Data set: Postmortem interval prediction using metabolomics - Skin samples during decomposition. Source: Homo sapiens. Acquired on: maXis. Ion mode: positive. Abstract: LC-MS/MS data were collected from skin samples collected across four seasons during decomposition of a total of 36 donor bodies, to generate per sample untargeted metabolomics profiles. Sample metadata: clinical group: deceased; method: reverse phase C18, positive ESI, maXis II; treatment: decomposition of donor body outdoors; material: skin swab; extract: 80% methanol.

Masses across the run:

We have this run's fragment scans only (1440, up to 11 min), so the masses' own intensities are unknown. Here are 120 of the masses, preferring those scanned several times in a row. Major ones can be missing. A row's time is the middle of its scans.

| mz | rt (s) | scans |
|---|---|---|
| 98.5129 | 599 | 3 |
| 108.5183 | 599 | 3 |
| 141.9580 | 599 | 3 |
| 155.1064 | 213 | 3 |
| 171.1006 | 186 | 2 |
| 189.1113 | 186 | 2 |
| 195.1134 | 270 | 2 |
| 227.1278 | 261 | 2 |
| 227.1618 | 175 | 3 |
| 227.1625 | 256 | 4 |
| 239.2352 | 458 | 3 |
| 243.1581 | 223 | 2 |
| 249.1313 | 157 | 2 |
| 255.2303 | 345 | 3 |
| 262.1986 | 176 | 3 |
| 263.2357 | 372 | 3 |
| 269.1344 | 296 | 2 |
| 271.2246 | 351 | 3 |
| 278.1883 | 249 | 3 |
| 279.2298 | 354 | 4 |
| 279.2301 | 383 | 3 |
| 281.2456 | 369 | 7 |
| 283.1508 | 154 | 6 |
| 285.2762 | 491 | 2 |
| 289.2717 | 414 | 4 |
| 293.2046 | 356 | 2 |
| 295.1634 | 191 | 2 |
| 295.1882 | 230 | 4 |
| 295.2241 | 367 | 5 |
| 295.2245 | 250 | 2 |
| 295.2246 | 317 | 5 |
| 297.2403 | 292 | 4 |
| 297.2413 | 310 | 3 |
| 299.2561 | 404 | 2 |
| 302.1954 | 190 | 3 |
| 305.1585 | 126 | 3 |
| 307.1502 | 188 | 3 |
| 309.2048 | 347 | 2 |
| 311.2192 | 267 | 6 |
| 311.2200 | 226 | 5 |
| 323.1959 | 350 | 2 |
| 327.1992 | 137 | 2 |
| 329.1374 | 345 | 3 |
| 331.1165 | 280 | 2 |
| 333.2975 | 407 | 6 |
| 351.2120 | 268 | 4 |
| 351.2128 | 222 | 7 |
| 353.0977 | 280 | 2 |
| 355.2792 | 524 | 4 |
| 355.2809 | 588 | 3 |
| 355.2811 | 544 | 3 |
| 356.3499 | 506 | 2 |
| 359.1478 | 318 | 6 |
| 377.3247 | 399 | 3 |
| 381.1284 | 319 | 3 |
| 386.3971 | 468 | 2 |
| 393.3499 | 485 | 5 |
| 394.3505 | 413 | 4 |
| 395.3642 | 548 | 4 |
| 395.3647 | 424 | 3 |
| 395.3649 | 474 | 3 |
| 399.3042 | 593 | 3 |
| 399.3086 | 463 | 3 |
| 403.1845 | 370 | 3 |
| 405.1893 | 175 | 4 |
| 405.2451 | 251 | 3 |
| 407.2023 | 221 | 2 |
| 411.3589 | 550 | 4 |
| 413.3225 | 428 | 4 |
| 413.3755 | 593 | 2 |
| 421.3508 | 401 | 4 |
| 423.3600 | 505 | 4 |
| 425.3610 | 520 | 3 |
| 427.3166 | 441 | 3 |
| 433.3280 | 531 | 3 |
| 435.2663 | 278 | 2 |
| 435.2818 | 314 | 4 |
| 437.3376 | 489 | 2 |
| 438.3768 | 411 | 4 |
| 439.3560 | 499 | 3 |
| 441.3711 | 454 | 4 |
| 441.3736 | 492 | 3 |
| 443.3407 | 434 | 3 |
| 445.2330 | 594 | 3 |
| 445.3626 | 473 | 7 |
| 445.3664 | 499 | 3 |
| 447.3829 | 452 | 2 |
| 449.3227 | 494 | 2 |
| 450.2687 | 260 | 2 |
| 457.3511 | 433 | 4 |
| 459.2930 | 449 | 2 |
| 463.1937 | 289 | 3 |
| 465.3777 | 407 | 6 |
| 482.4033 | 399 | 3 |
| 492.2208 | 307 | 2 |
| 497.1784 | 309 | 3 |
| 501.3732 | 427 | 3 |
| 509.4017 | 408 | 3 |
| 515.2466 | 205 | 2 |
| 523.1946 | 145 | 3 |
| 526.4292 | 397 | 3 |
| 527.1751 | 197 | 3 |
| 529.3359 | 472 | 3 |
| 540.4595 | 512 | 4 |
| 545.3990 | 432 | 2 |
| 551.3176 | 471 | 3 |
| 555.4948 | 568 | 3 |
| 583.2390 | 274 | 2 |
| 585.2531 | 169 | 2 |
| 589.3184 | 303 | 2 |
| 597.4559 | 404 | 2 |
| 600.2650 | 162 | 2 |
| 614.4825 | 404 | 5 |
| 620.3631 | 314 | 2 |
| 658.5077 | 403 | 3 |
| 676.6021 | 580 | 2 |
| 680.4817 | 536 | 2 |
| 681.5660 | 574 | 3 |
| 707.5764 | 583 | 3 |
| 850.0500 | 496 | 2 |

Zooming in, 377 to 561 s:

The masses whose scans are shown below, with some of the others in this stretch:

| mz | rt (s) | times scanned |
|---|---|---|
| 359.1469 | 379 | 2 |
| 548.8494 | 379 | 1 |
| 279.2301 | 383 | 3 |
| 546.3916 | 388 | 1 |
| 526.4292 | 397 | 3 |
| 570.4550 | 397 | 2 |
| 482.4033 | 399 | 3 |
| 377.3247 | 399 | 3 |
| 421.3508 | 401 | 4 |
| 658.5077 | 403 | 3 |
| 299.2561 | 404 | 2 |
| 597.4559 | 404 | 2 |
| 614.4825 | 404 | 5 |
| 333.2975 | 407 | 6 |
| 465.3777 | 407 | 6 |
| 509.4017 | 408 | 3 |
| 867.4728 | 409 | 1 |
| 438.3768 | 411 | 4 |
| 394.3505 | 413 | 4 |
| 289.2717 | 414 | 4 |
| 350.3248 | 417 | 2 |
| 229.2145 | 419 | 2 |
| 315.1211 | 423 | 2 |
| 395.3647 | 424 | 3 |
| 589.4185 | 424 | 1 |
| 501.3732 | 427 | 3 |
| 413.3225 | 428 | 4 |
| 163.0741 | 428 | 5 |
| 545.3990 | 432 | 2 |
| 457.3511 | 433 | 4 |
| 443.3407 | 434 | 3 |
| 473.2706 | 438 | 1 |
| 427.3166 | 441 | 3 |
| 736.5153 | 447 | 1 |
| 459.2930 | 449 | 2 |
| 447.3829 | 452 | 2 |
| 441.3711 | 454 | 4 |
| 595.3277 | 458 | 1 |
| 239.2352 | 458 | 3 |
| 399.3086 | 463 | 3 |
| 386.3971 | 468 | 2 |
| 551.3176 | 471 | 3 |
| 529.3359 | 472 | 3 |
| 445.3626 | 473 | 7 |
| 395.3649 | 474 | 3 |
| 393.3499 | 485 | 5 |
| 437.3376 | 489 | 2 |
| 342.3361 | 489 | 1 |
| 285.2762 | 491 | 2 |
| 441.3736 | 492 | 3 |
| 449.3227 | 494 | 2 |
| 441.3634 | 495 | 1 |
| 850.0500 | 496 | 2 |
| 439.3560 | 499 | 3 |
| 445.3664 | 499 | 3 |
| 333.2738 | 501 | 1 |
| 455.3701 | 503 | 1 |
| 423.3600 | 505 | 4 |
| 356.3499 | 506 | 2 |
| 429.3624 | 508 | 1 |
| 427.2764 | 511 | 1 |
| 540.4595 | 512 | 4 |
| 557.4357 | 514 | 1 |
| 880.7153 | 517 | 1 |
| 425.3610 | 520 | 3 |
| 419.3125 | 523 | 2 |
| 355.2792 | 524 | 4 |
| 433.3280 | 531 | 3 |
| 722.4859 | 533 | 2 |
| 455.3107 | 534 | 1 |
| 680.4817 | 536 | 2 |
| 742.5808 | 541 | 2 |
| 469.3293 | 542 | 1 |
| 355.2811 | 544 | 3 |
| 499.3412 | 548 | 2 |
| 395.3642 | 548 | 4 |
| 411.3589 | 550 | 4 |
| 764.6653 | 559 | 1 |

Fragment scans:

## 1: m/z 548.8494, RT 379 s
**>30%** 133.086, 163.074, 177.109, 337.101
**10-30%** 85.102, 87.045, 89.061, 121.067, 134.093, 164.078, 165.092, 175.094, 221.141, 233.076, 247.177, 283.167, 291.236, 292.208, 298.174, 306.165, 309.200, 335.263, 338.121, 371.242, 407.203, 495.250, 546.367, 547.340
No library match. No confident formula. Fragments with one fitting formula: 89.061 C4H9O2+, 87.045 C4H7O2+, 85.102 C6H13+. Commonly read as 89.061 (polyethylene glycol unit), though other structures fit.

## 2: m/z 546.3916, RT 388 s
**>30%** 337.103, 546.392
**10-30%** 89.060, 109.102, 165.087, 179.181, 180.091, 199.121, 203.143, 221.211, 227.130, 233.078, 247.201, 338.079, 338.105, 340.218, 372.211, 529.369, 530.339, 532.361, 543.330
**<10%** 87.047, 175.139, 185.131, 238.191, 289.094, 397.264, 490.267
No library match. No confident formula. Neutral losses: NH3 to 529.369. Fragments with one fitting formula: 109.102 C8H13+, 89.060 C4H9O2+. Commonly read as 89.060 (polyethylene glycol unit), though other structures fit.

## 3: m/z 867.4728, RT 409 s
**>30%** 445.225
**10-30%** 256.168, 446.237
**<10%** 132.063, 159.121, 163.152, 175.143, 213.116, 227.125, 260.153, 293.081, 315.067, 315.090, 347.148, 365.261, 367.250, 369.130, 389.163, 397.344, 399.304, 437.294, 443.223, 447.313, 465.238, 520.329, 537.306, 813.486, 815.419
Ion formula probably C40H78NaO14P2+. A better scan would help confirm this. Estimated probability 0.71.
Peaks:
227.125 = C10H20NaO4+

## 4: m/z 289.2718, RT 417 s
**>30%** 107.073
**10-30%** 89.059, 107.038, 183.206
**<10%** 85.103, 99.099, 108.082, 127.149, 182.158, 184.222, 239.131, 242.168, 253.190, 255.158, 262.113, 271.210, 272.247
The ion is C17H37O3+. A better scan would help confirm this. Much of the strong signal is not assigned to this ion.

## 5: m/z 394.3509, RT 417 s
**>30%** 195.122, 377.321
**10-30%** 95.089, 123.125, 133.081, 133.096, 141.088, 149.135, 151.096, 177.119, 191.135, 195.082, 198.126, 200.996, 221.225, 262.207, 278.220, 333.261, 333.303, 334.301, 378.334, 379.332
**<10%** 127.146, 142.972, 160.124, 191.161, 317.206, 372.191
The ion is C21H48NO5+. A better scan would help confirm this.

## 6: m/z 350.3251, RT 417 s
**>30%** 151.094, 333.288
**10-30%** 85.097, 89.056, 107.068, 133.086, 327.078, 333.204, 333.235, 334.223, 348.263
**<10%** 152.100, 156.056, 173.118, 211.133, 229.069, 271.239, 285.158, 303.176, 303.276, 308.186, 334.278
Ion formula probably C19H44NO4+. A better scan would help confirm this. Much of the strong signal is not assigned to this ion.

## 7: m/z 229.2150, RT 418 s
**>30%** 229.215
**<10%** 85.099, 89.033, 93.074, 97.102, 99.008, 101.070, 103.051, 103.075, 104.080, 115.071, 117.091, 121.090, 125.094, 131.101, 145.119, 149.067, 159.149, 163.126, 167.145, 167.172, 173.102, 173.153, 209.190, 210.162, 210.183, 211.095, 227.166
Ion formula probably C14H29O2+.

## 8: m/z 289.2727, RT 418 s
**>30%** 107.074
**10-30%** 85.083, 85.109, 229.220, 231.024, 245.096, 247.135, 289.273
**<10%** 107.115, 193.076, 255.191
The ion is C17H37O3+. A better scan would help confirm this. Much of the strong signal is not assigned to this ion.

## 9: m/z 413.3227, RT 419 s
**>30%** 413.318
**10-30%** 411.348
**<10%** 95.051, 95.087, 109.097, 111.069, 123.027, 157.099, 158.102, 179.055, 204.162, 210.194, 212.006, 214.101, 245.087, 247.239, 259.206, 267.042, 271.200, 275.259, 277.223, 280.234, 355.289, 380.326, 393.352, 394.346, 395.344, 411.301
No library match. No confident formula. Fragments with one fitting formula: 95.087 C7H11+.

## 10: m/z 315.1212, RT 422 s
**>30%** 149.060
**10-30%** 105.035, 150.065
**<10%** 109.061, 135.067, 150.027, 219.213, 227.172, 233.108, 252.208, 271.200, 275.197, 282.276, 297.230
Likely Diethylene glycol dibenzoate, O=C(OCCOCCOC(=O)c1ccccc1)c1ccccc1 (C18H18O5, [M+H]+). A better scan would help confirm this. Estimated probability 0.87.
Candidates for C18H18O5 [M+H]+, with the chance of each:
Diethylene glycol dibenzoate, O=C(OCCOCCOC(=O)c1ccccc1)c1ccccc1: 87%
not listed: 13%
Peaks:
149.060 = C9H9O2+ (piece *CCOC(=O)c1ccccc1)
105.035 = C7H5O+ benzoyl

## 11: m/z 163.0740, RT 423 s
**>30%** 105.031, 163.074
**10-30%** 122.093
The ion is C10H11O2+. A better scan would help confirm this.

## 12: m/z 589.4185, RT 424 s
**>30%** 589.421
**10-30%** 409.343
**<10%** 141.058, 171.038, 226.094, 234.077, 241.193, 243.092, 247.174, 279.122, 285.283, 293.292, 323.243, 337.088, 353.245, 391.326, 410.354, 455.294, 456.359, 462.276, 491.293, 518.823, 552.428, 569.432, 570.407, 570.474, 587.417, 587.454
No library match. Formula candidates: C34H57N2O6+ 0.08. Fragments with one fitting formula: 171.038 C6H7N2O4+.

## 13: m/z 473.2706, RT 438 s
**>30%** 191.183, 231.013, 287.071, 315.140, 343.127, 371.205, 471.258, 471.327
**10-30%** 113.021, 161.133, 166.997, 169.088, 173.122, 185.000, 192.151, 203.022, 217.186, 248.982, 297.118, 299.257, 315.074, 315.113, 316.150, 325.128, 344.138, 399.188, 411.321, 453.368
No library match. No confident formula. Fragments with one fitting formula: 161.133 C12H17+.

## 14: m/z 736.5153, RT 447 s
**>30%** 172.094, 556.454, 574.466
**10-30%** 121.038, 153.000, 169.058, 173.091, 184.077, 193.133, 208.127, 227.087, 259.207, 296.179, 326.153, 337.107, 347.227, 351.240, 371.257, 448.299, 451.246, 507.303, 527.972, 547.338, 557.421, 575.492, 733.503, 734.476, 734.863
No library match. No confident formula. Neutral losses: C6H10O5 to 574.466, C6H12O6 to 556.454.

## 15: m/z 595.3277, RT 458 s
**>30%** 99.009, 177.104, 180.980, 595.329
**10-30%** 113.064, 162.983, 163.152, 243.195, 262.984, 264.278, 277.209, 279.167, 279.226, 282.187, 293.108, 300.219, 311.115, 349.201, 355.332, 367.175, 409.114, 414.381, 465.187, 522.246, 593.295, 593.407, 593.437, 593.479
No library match. No confident formula. Fragments with one fitting formula: 99.009 C4H3O3+.

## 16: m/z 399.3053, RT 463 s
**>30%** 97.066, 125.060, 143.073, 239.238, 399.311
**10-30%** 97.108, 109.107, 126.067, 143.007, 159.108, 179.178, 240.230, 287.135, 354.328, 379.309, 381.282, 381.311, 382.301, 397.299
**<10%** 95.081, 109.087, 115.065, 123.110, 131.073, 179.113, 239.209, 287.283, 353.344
Ion formula probably C23H43O5+. A better scan would help confirm this.

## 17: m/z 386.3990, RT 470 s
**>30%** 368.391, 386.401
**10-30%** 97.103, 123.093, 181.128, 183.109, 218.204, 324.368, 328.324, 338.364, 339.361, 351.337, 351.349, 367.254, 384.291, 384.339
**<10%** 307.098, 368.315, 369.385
The ion is C24H52NO2+.

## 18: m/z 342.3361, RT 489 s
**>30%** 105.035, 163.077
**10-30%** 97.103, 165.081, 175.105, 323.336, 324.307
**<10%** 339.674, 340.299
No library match. Formula candidates: C21H44NO2+ 0.49.

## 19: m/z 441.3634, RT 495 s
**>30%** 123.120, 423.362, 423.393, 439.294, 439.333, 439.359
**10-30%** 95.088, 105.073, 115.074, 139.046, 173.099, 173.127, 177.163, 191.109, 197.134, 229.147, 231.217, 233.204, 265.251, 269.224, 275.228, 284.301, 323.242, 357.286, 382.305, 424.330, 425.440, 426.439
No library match. No confident formula.

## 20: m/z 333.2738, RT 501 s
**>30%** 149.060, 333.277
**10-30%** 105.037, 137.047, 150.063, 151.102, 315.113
Ion formula probably C20H38NaO2+. This ion alone may not settle the call.

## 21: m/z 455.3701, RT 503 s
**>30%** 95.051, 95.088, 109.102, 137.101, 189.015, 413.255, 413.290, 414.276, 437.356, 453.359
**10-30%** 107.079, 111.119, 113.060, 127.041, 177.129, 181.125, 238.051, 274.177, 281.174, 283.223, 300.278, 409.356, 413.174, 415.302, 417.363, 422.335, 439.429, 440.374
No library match. No confident formula. Fragments with one fitting formula: 109.102 C8H13+, 95.051 C6H7O+.

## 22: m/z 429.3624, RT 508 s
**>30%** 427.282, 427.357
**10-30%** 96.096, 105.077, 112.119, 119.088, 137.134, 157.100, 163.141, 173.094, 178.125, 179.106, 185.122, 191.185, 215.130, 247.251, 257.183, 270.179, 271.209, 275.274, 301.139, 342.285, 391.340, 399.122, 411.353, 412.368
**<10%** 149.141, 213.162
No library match. No confident formula. Neutral losses: H2O to 411.353. Fragments with one fitting formula: 149.141 C5H17N4O+.

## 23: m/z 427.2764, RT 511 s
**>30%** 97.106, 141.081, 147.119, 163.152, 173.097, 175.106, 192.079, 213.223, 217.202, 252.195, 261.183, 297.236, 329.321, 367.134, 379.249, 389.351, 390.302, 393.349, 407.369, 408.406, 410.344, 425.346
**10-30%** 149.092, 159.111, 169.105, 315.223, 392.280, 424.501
Ion formula probably C25H40NaO4+. This ion alone may not settle the call. Much of the strong signal is not assigned to this ion.

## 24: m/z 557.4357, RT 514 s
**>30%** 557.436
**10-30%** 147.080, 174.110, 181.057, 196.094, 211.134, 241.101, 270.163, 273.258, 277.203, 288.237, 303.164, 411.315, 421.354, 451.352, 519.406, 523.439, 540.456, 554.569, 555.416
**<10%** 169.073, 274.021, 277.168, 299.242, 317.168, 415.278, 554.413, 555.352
Ion formula probably C30H62NaO7+. This ion alone may not settle the call.

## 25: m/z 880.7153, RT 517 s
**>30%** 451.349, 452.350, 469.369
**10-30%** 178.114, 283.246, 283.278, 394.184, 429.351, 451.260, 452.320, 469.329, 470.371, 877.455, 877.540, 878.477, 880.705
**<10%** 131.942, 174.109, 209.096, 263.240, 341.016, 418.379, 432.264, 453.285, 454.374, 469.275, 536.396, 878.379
Ion formula probably C58H96NaO4+. What was isolated is the M+1 isotope of that ion.

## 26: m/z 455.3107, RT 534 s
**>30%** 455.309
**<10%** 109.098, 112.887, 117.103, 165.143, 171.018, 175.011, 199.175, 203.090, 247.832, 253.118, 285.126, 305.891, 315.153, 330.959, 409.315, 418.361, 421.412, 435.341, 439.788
The ion is C27H44NaO4+. This ion alone may not settle the call.

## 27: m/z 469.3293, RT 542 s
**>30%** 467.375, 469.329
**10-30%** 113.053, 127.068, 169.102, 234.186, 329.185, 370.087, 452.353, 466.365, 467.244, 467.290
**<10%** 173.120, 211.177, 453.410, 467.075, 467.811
The ion is C28H46NaO4+. This ion alone may not settle the call. Much of the strong signal is not assigned to this ion.

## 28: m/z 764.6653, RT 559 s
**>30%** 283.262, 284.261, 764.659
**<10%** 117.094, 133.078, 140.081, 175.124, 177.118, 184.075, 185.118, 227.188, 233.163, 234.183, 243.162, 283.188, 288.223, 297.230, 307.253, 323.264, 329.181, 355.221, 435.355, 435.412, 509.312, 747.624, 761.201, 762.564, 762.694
Ion formula probably C43H90NO9+. A better scan would help confirm this. Estimated probability 0.70.
Peaks:
764.659 = C43H90NO9+ (precursor)
329.181 = C13H29O9+
284.261 = C17H34NO2+
283.262 = C18H35O2+
283.188 = C16H27O4+
185.118 = C10H17O3+
184.075 = C12H10NO+

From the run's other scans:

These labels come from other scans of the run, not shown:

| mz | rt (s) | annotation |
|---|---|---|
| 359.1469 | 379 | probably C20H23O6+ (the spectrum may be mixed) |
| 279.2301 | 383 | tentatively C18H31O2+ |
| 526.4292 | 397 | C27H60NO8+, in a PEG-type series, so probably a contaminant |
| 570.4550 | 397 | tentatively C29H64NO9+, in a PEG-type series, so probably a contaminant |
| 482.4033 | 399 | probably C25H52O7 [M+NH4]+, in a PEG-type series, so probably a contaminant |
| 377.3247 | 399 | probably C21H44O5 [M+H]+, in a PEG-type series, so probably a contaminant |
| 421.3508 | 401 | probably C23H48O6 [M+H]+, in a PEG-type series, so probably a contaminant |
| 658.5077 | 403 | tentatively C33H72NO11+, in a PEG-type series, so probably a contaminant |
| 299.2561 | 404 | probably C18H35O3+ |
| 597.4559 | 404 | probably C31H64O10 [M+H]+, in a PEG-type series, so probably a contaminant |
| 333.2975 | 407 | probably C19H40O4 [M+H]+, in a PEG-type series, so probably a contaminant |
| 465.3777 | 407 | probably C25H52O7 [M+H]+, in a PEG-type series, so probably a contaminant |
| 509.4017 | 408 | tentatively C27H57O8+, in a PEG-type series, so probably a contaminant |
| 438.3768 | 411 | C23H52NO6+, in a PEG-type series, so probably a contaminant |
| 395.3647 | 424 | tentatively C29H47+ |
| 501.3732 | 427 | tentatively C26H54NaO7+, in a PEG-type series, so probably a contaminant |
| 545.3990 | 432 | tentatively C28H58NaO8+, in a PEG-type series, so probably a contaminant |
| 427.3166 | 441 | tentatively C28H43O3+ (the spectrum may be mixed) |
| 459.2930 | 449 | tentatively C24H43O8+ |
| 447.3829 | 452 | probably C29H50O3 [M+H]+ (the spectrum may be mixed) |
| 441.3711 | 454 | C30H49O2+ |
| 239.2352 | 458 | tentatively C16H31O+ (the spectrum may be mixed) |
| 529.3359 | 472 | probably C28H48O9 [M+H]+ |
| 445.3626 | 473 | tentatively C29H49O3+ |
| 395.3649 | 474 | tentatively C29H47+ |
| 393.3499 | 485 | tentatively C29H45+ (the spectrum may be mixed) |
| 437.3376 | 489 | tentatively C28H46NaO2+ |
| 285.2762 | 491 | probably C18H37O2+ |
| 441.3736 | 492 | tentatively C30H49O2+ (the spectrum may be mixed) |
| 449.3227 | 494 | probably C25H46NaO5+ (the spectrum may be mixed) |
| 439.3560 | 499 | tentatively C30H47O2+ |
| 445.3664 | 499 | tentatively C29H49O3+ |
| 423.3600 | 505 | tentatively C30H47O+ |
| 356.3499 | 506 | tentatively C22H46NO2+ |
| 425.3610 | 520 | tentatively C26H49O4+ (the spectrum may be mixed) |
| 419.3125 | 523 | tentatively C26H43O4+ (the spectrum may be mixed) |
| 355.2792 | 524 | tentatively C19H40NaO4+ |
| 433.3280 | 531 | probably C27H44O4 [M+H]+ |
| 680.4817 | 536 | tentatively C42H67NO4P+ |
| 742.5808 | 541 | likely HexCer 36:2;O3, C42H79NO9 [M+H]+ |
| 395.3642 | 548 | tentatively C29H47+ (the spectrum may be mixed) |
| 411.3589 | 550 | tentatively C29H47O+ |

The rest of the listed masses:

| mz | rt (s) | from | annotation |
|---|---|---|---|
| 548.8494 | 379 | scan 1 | unassigned |
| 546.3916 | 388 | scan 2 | unassigned |
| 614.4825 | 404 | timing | probably [M+NH4]+ of the molecule that gives 597.4559 (C31H64O10), in a PEG-type series, so probably a contaminant |
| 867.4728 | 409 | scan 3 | tentatively C40H78NaO14P2+ |
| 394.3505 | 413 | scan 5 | probably C21H48NO5+, in a PEG-type series, so probably a contaminant |
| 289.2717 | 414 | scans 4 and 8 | probably C17H37O3+ (the spectrum may be mixed), in a PEG-type series, so probably a contaminant |
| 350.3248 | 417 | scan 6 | tentatively C19H44NO4+ (the spectrum may be mixed), in a PEG-type series, so probably a contaminant |
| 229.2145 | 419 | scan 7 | tentatively C14H29O2+ |
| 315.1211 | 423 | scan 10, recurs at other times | likely Diethylene glycol dibenzoate, C18H18O5 [M+H]+, usually a lab contaminant (perhaps background, or a peak's tail) |
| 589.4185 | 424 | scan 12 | unassigned |
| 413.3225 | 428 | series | likely a PEG-type polymer or detergent, one of a series with steps of C2H4O |
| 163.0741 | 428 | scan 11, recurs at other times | probably C10H11O2+ (perhaps background, or a peak's tail) |
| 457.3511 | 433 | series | likely a PEG-type polymer or detergent, one of a series with steps of C2H4O |
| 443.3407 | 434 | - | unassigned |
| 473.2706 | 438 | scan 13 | unassigned |
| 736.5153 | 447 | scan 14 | unassigned |
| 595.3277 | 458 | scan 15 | unassigned |
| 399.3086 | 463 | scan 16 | tentatively C23H43O5+ |
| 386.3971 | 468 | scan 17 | probably C24H52NO2+ |
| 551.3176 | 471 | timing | probably [M+Na]+ of the molecule that gives 529.3359 (C28H48O9) |
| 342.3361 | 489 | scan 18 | unassigned |
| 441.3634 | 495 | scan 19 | unassigned |
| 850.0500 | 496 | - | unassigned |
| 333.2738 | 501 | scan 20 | tentatively C20H38NaO2+ |
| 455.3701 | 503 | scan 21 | unassigned |
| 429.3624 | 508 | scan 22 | unassigned |
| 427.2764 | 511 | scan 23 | tentatively C25H40NaO4+ (the spectrum may be mixed) |
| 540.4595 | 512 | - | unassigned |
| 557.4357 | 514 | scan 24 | tentatively C30H62NaO7+ |
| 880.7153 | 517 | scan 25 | perhaps an isotope peak of C58H96NaO4+ |
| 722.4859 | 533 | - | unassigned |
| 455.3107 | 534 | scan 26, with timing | probably [M+Na]+ of the molecule that gives 433.3280 (C27H44O4) |
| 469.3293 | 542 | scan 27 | probably C28H46NaO4+ (the spectrum may be mixed) |
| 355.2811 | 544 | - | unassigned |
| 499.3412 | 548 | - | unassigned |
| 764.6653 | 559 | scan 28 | tentatively C43H90NO9+ |

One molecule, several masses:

- At 404 s, 2 masses probably come from one molecule, C31H64O10, in a PEG-type series, so probably a contaminant: 597.4559 [M+H]+ and 614.4825 [M+NH4]+.
- At 472 s, 2 masses probably come from one molecule, C28H48O9: 529.3359 [M+H]+ and 551.3176 [M+Na]+.
- At 531 s, 2 masses probably come from one molecule, C27H44O4: 433.3280 [M+H]+ and 455.3107 [M+Na]+.